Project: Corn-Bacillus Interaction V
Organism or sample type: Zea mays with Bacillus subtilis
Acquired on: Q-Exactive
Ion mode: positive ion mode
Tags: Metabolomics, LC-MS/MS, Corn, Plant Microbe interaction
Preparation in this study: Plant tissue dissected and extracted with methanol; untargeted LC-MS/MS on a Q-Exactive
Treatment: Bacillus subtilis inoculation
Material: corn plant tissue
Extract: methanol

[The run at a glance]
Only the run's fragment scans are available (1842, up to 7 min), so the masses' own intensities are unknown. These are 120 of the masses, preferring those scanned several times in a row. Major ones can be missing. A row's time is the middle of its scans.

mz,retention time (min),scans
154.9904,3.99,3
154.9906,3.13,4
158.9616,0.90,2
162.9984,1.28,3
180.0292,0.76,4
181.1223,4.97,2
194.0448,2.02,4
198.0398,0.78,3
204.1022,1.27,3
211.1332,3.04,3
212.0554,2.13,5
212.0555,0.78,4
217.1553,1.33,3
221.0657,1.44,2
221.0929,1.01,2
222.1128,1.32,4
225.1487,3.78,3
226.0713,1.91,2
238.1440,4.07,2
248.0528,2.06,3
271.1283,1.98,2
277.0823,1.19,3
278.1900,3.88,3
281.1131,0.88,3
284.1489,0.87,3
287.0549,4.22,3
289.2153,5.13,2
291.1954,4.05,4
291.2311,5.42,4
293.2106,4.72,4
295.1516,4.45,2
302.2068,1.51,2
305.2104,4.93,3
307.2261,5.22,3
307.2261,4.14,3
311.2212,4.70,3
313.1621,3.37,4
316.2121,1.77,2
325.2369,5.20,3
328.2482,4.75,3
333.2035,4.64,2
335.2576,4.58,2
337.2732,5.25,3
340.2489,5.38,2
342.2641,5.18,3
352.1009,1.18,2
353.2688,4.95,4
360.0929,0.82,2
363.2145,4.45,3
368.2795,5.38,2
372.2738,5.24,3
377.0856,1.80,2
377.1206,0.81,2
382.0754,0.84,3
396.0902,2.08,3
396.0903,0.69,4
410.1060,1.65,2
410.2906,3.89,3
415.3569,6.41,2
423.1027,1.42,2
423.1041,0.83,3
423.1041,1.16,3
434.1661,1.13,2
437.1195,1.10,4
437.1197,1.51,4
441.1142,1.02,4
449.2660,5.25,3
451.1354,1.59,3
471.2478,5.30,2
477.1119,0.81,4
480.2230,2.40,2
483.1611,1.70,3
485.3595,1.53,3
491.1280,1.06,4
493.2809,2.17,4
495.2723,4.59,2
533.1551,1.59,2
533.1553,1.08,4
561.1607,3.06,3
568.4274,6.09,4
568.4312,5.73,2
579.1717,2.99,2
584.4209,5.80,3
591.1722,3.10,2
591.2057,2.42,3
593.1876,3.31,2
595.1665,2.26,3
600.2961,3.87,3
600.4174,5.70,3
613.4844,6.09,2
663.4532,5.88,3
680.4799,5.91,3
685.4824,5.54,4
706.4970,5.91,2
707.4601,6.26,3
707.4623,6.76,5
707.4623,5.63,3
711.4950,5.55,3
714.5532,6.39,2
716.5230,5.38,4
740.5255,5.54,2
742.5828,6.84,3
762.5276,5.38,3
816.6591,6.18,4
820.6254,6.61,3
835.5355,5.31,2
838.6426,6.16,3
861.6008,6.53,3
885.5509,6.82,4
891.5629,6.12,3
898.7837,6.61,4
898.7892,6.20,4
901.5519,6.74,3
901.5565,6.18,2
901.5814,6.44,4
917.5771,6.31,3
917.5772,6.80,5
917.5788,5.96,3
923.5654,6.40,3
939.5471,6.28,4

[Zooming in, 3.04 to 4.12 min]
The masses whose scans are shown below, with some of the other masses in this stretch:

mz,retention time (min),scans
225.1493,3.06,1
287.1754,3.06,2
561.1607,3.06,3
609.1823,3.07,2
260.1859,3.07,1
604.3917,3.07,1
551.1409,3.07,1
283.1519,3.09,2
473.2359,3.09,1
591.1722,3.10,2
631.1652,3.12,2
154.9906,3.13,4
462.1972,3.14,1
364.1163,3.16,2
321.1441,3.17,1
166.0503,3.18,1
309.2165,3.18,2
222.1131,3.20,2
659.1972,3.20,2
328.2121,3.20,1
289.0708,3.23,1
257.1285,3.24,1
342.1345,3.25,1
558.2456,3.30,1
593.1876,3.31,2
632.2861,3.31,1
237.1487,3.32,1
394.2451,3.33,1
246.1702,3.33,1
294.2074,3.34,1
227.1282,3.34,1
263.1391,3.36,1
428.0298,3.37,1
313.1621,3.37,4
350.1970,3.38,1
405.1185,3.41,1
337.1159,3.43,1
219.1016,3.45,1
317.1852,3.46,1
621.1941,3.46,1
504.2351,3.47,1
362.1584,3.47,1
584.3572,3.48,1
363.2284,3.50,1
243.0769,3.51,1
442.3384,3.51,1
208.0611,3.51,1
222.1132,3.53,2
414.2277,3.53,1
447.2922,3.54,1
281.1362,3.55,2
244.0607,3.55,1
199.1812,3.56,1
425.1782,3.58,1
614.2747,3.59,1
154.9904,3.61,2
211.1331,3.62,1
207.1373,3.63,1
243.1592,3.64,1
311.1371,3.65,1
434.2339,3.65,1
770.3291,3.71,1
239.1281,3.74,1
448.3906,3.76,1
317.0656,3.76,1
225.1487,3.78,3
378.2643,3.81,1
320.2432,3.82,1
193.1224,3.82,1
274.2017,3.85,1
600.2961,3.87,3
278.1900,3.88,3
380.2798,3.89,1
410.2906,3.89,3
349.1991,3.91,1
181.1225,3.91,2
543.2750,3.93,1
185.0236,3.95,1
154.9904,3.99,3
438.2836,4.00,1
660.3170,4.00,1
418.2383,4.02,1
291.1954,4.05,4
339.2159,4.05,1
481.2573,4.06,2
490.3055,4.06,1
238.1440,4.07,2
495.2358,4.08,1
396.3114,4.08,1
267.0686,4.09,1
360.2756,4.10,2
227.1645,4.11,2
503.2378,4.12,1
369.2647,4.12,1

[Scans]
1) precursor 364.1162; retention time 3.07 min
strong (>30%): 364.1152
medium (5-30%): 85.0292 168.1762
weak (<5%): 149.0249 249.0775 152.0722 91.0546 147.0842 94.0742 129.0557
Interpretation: Low-mass fragments fit 129.0557 C6H9O3+, 91.0546 C7H7+, 85.0292 C4H5O2+. Possible markers: 91.0546 (benzyl or tropylium).

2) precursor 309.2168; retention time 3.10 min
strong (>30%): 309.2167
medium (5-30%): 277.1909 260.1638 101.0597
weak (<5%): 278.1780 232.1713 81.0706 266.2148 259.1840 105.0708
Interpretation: Ion formula probably C17H29N2O3+. This scan alone may not settle the call.
Fragment ions:
81.0706 C6H9+
101.0597 C5H9O2+
105.0708 C8H9+
260.1638 C16H22NO2+
277.1909 C16H25N2O2+
309.2167 C17H29N2O3+ (precursor)

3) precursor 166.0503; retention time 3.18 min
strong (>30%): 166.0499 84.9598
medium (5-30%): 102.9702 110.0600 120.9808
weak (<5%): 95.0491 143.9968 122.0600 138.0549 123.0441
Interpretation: Reads as calcium adduct ion (CaC2H12N3O3+).

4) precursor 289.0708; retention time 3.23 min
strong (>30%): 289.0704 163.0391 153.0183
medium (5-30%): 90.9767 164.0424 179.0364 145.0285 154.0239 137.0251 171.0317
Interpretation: Ion formula probably C15H13O6+. May be an in-source fragment.
Fragment ions:
145.0285 C9H5O2+
153.0183 C7H5O4+
163.0391 C9H7O3+
289.0704 C15H13O6+ (precursor)

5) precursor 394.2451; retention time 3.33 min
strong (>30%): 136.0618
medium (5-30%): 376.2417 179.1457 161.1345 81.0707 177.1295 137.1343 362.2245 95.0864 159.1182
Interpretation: Low-mass fragments fit 95.0864 C7H11+, 81.0707 C6H9+.

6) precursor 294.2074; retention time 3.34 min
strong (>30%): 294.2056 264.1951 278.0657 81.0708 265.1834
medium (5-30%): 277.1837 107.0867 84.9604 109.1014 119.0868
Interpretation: Ion formula probably C17H28NO3+.

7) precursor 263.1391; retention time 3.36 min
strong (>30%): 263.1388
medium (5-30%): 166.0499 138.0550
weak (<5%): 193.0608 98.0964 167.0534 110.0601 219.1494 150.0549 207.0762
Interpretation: The ion is C14H19N2O3+. This ion alone may not settle the call.
Fragment ions:
98.0964 C6H12N+
110.0601 C6H8NO+
138.0550 C7H8NO2+
150.0549 C8H8NO2+
166.0499 C8H8NO3+
193.0608 C9H9N2O3+
219.1494 C13H19N2O+
263.1388 C14H19N2O3+ (precursor)

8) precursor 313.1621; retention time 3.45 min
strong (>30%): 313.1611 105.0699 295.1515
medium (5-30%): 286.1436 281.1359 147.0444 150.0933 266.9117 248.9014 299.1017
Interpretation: Likely formula C14H26O6 ([M+Na]+, ion C14H26NaO6+). This scan alone may not settle the call.
Fragment ions:
105.0699 C8H9+
147.0444 C9H7O2+
281.1359 C13H22NaO5+
295.1515 C14H24NaO5+
313.1611 C14H26NaO6+ (precursor)

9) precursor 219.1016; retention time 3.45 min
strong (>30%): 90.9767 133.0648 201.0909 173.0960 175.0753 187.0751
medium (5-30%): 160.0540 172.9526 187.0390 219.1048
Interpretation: Likely formula C13H14O3 ([M+H]+, ion C13H15O3+).
Fragment ions:
133.0648 C9H9O+
173.0960 C12H13O+
175.0753 C11H11O2+
187.0751 C12H11O2+
201.0909 C13H13O2+

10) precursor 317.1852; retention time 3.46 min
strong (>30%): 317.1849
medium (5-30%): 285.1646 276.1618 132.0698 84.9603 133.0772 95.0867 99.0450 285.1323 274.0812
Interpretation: Ion formula probably C18H25N2O3+. This scan alone may not settle the call.

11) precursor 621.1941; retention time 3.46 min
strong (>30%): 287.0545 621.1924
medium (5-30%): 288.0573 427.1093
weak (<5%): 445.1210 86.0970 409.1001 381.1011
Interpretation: Likely formula C31H34O12 ([M+Na]+, ion C31H34NaO12+). This scan alone may not settle the call.

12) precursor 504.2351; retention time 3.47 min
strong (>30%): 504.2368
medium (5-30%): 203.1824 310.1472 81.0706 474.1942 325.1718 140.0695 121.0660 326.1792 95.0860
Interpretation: Low-mass fragments fit 95.0860 C7H11+, 81.0706 C6H9+.

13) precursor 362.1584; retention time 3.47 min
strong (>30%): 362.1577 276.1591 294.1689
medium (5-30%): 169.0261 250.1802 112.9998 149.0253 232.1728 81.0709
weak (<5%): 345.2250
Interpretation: Neutral losses: C3H2O3 to 276.1591. Low-mass fragments fit 81.0709 C6H9+.

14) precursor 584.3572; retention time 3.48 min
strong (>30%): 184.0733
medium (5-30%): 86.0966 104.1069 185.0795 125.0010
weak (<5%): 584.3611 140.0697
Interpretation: Low-mass fragments fit 104.1069 C5H14NO+, 86.0966 C5H12N+.

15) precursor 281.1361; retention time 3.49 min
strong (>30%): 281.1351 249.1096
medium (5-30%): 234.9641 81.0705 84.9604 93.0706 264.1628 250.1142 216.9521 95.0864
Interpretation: Likely formula C13H22O5 ([M+Na]+, ion C13H22NaO5+).
Fragment ions:
81.0705 C6H9+
93.0706 C7H9+
95.0864 C7H11+
249.1096 C12H18NaO4+
281.1351 C13H22NaO5+ (precursor)

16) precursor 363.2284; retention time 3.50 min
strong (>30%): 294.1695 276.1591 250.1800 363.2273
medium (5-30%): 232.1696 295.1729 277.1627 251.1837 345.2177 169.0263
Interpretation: Ranked ion formulas (unconfirmed): C20H31N2O4+, score 0.90. If right, neutral C20H30N2O4, [M+H]+. If C20H31N2O4+: fragment formulas: 345.2177 C20H29N2O3+, 294.1695 C16H24NO4+, 276.1591 C16H22NO3+, 250.1800 C15H24NO2+, 232.1696 C15H22NO+.

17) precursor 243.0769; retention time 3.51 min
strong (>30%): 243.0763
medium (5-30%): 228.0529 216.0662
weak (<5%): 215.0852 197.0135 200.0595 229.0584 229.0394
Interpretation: Ion formula probably C13H11N2O3+.
Fragment ions:
216.0662 C12H10NO3+
228.0529 C12H8N2O3+•
243.0763 C13H11N2O3+ (precursor)

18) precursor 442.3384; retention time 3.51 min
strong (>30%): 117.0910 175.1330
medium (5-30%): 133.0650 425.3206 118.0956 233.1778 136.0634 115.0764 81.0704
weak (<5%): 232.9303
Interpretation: Likely PPG (7), CC(O)COC(C)COC(C)COC(C)COC(C)COC(C)COC(C)CO (C21H44O8, [M+NH4]+). Class: Organooxygen compounds.
Fragment ions:
81.0704 C6H9+
117.0910 C6H13O2+
133.0650 C9H9O+
175.1330 C9H19O3+
Candidates for C21H44O8 [M+NH4]+, with the chance of each:
PPG (7), CC(O)COC(C)COC(C)COC(C)COC(C)COC(C)COC(C)CO 0.72
CC(O)COCC(C)OCC(C)OCC(C)OCC(C)OCC(C)OCC(C)O 0.04
none of these 0.24

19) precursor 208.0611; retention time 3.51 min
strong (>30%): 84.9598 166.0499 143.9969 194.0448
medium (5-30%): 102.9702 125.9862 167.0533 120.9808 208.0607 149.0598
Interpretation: Reads as calcium adduct ion (CaC4H14N3O4+).

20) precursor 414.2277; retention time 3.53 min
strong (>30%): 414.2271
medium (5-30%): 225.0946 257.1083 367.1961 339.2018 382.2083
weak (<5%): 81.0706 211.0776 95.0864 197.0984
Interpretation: Ion formula probably C24H32NO5+. This ion alone may not settle the call.

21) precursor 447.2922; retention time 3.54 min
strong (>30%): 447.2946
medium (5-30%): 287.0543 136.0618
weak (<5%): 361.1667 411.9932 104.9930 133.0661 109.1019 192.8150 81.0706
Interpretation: Comes out with scan 18, and together they fit one molecule, C21H44O8, as [M+NH4]+ there and [M+Na]+ here. The ion is then C21H44NaO8+.

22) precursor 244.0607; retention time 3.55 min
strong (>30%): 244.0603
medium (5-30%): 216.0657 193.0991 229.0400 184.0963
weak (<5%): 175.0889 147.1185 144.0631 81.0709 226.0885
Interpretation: Ion formula probably C13H10NO4+.

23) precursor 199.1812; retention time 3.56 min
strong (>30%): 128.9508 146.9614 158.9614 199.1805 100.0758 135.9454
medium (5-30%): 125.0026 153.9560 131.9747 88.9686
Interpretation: Ion formula probably C11H23N2O+. This spectrum alone may not be enough to confirm it. Much of the strong signal is not assigned to this ion.

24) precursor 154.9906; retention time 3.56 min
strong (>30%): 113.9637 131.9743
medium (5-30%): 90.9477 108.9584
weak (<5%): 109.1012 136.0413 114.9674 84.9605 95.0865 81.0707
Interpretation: Likely inorganic or metal-containing ion.

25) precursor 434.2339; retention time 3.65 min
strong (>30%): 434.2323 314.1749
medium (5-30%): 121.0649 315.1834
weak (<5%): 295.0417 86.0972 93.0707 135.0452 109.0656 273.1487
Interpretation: Ranked ion formulas (unconfirmed): C27H32NO4+, score 0.41. Low-mass fragments fit 109.0656 C7H9O+, 93.0707 C7H9+, 86.0972 C5H12N+.

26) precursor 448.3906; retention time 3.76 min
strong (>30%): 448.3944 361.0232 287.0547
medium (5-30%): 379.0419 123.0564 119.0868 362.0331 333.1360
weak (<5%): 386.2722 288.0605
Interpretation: Not annotated.

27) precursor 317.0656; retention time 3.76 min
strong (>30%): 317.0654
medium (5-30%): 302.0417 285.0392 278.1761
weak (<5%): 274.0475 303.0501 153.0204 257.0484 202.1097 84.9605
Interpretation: The ion is C16H13O7+. Class: Flavonoids.
Fragment ions:
274.0475 C14H10O6+•
285.0392 C15H9O6+
302.0417 C15H10O7+•
303.0501 C15H11O7+
317.0654 C16H13O7+ (precursor)

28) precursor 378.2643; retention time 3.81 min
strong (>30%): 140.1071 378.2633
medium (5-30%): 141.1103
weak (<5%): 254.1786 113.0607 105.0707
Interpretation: The ion is C22H36NO4+.
Fragment ions:
113.0607 C6H9O2+
140.1071 C8H14NO+
378.2633 C22H36NO4+ (precursor)

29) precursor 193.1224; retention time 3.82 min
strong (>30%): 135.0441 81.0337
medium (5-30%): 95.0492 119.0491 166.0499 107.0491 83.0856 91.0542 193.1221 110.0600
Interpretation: The ion is C12H17O2+. May be an in-source fragment.
Fragment ions:
81.0337 C5H5O+
83.0856 C6H11+
91.0542 C7H7+
95.0492 C6H7O+
107.0491 C7H7O+
119.0491 C8H7O+
135.0441 C8H7O2+
193.1221 C12H17O2+ (precursor)

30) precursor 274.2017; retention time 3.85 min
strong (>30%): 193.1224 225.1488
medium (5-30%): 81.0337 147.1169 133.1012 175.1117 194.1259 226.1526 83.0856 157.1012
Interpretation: Likely formula C14H24O4 ([M+NH4]+, ion C14H28NO4+).
Fragment ions:
81.0337 C5H5O+
83.0856 C6H11+
133.1012 C10H13+
147.1169 C11H15+
157.1012 C12H13+
175.1117 C12H15O+
193.1224 C12H17O2+
225.1488 C13H21O3+
Candidates for C14H24O4 [M+NH4]+, with the chance of each:
methyl 7-(2-methoxy-5-oxocyclopentyl)heptanoate, COC(=O)CCCCCCC1C(=O)CCC1OC 0.21
dimethyl (E)-dodec-2-enedioate, COC(=O)C=CCCCCCCCCC(=O)OC 0.09
none of these 0.70

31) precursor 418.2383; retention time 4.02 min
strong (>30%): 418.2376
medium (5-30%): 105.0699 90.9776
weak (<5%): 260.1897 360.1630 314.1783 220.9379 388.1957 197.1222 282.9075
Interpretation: Ion formula probably C27H32NO3+.
Fragment ions:
105.0699 C8H9+
418.2376 C27H32NO3+ (precursor)

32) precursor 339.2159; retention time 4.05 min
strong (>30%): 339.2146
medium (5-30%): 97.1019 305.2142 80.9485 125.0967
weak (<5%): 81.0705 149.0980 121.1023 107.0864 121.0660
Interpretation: Ion formula probably C19H31O5+.

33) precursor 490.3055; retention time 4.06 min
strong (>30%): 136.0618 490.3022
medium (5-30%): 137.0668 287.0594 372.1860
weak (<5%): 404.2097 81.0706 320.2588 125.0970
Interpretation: Likely formula C25H39N5O5 ([M+H]+, ion C25H40N5O5+).
Fragment ions:
136.0618 C5H6N5+
490.3022 C25H40N5O5+ (precursor)

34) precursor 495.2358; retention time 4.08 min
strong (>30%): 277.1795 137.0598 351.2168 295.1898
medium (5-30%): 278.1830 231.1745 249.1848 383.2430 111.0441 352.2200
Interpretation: Not annotated.

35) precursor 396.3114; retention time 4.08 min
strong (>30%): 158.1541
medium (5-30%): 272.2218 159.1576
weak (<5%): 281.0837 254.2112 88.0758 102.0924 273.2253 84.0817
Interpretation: Ranked ion formulas (unconfirmed): C23H42NO4+, score 0.81. If right, neutral C23H41NO4, [M+H]+. If C23H42NO4+: assigned product ions: 272.2218 C15H30NO3+, 254.2112 C15H28NO2+, 158.1541 C9H20NO+, 88.0758 C4H10NO+.

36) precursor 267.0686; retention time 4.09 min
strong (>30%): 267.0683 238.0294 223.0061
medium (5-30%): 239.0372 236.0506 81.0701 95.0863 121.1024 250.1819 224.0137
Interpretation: Ranked ion formulas (unconfirmed): C13H15O4S+, score 0.61. If right, neutral C13H14O4S, [M+H]+. If C13H15O4S+: assigned product ions: 239.0372 C11H11O4S+, 223.0061 C10H7O4S+, 95.0863 C7H11+, 81.0701 C6H9+. Neutral losses: C2H4 to 239.0372.

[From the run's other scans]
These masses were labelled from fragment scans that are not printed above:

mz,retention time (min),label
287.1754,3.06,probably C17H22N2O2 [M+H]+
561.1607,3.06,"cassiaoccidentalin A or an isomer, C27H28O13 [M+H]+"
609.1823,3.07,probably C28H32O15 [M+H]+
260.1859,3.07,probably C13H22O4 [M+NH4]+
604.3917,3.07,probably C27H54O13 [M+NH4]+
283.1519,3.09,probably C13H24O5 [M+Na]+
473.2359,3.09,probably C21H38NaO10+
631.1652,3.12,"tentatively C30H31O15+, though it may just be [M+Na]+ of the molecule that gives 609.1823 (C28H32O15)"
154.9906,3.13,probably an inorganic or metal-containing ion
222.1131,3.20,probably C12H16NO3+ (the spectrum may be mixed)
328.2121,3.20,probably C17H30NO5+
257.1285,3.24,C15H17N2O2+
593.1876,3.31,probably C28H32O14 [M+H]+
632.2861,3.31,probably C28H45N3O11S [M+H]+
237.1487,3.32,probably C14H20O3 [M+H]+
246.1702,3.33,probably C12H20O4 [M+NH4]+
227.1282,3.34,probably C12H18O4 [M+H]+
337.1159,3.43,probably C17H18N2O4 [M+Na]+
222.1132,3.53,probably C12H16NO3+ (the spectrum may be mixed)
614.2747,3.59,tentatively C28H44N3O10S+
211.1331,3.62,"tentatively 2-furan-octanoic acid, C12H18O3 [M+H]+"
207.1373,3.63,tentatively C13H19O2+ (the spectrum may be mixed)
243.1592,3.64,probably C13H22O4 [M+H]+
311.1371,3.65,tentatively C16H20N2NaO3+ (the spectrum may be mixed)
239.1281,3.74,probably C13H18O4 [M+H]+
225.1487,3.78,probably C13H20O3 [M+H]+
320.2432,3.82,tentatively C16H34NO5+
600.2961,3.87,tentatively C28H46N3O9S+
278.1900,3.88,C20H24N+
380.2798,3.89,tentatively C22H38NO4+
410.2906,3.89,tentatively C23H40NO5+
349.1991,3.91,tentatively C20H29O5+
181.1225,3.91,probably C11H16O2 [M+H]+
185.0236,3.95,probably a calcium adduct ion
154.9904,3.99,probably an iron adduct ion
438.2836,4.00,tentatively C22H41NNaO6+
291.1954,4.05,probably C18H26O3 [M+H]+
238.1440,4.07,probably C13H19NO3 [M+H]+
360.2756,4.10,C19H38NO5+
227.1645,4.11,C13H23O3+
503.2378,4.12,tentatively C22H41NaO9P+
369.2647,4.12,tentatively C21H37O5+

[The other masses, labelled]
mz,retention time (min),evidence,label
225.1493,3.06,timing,probably [M+H-H2O]+ of the molecule that gives 260.1859 (C13H22O4)
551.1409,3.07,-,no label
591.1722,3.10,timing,probably [M+H-H2O]+ of the molecule that gives 609.1823 (C28H32O15)
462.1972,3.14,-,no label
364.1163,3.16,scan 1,no label
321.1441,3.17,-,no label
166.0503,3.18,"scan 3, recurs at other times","probably a calcium adduct ion (perhaps background, or a peak's tail)"
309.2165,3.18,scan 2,tentatively C17H29N2O3+
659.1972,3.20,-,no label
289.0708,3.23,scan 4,tentatively C15H13O6+
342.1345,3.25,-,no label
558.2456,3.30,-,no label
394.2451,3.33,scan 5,no label
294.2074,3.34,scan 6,tentatively C17H28NO3+
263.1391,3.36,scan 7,probably C14H19N2O3+
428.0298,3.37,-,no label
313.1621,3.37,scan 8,probably C14H26O6 [M+Na]+
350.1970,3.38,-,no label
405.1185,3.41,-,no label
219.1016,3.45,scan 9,probably C13H14O3 [M+H]+
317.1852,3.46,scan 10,tentatively C18H25N2O3+
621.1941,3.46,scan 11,probably C31H34O12 [M+Na]+
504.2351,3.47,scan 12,no label
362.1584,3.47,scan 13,no label
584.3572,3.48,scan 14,no label
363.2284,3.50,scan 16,no label
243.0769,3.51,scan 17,tentatively C13H11N2O3+
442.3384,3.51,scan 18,"likely PPG (7), C21H44O8 [M+NH4]+, usually a lab contaminant"
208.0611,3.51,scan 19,probably a calcium adduct ion
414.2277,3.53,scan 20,tentatively C24H32NO5+
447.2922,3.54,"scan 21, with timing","probably [M+Na]+ of the molecule that gives 442.3384 (likely PPG (7)), usually a lab contaminant"
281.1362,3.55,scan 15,probably C13H22O5 [M+Na]+
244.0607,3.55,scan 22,tentatively C13H10NO4+
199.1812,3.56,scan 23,tentatively C11H23N2O+ (the spectrum may be mixed)
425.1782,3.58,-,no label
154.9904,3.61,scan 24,probably an inorganic or metal-containing ion
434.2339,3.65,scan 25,no label
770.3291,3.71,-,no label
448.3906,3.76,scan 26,no label
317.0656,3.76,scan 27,C16H13O7+
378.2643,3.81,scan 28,C22H36NO4+
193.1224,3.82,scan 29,C12H17O2+
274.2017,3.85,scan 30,probably C14H24O4 [M+NH4]+
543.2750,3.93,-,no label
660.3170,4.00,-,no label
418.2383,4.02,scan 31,tentatively C27H32NO3+
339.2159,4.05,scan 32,tentatively C19H31O5+
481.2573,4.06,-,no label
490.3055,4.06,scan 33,probably C25H39N5O5 [M+H]+
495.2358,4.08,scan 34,no label
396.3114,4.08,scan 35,no label
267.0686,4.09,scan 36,no label

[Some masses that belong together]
- At 3.07 min, 2 masses probably come from one molecule, C28H32O15: 609.1823 [M+H]+ and 591.1722 [M+H-H2O]+.
- At 3.07 min, 2 masses probably come from one molecule, C13H22O4: 260.1859 [M+NH4]+ and 225.1493 [M+H-H2O]+.
- At 3.51 min, 2 masses probably come from one molecule, likely PPG (7) (C21H44O8), usually a lab contaminant: 442.3384 [M+NH4]+ and 447.2922 [M+Na]+.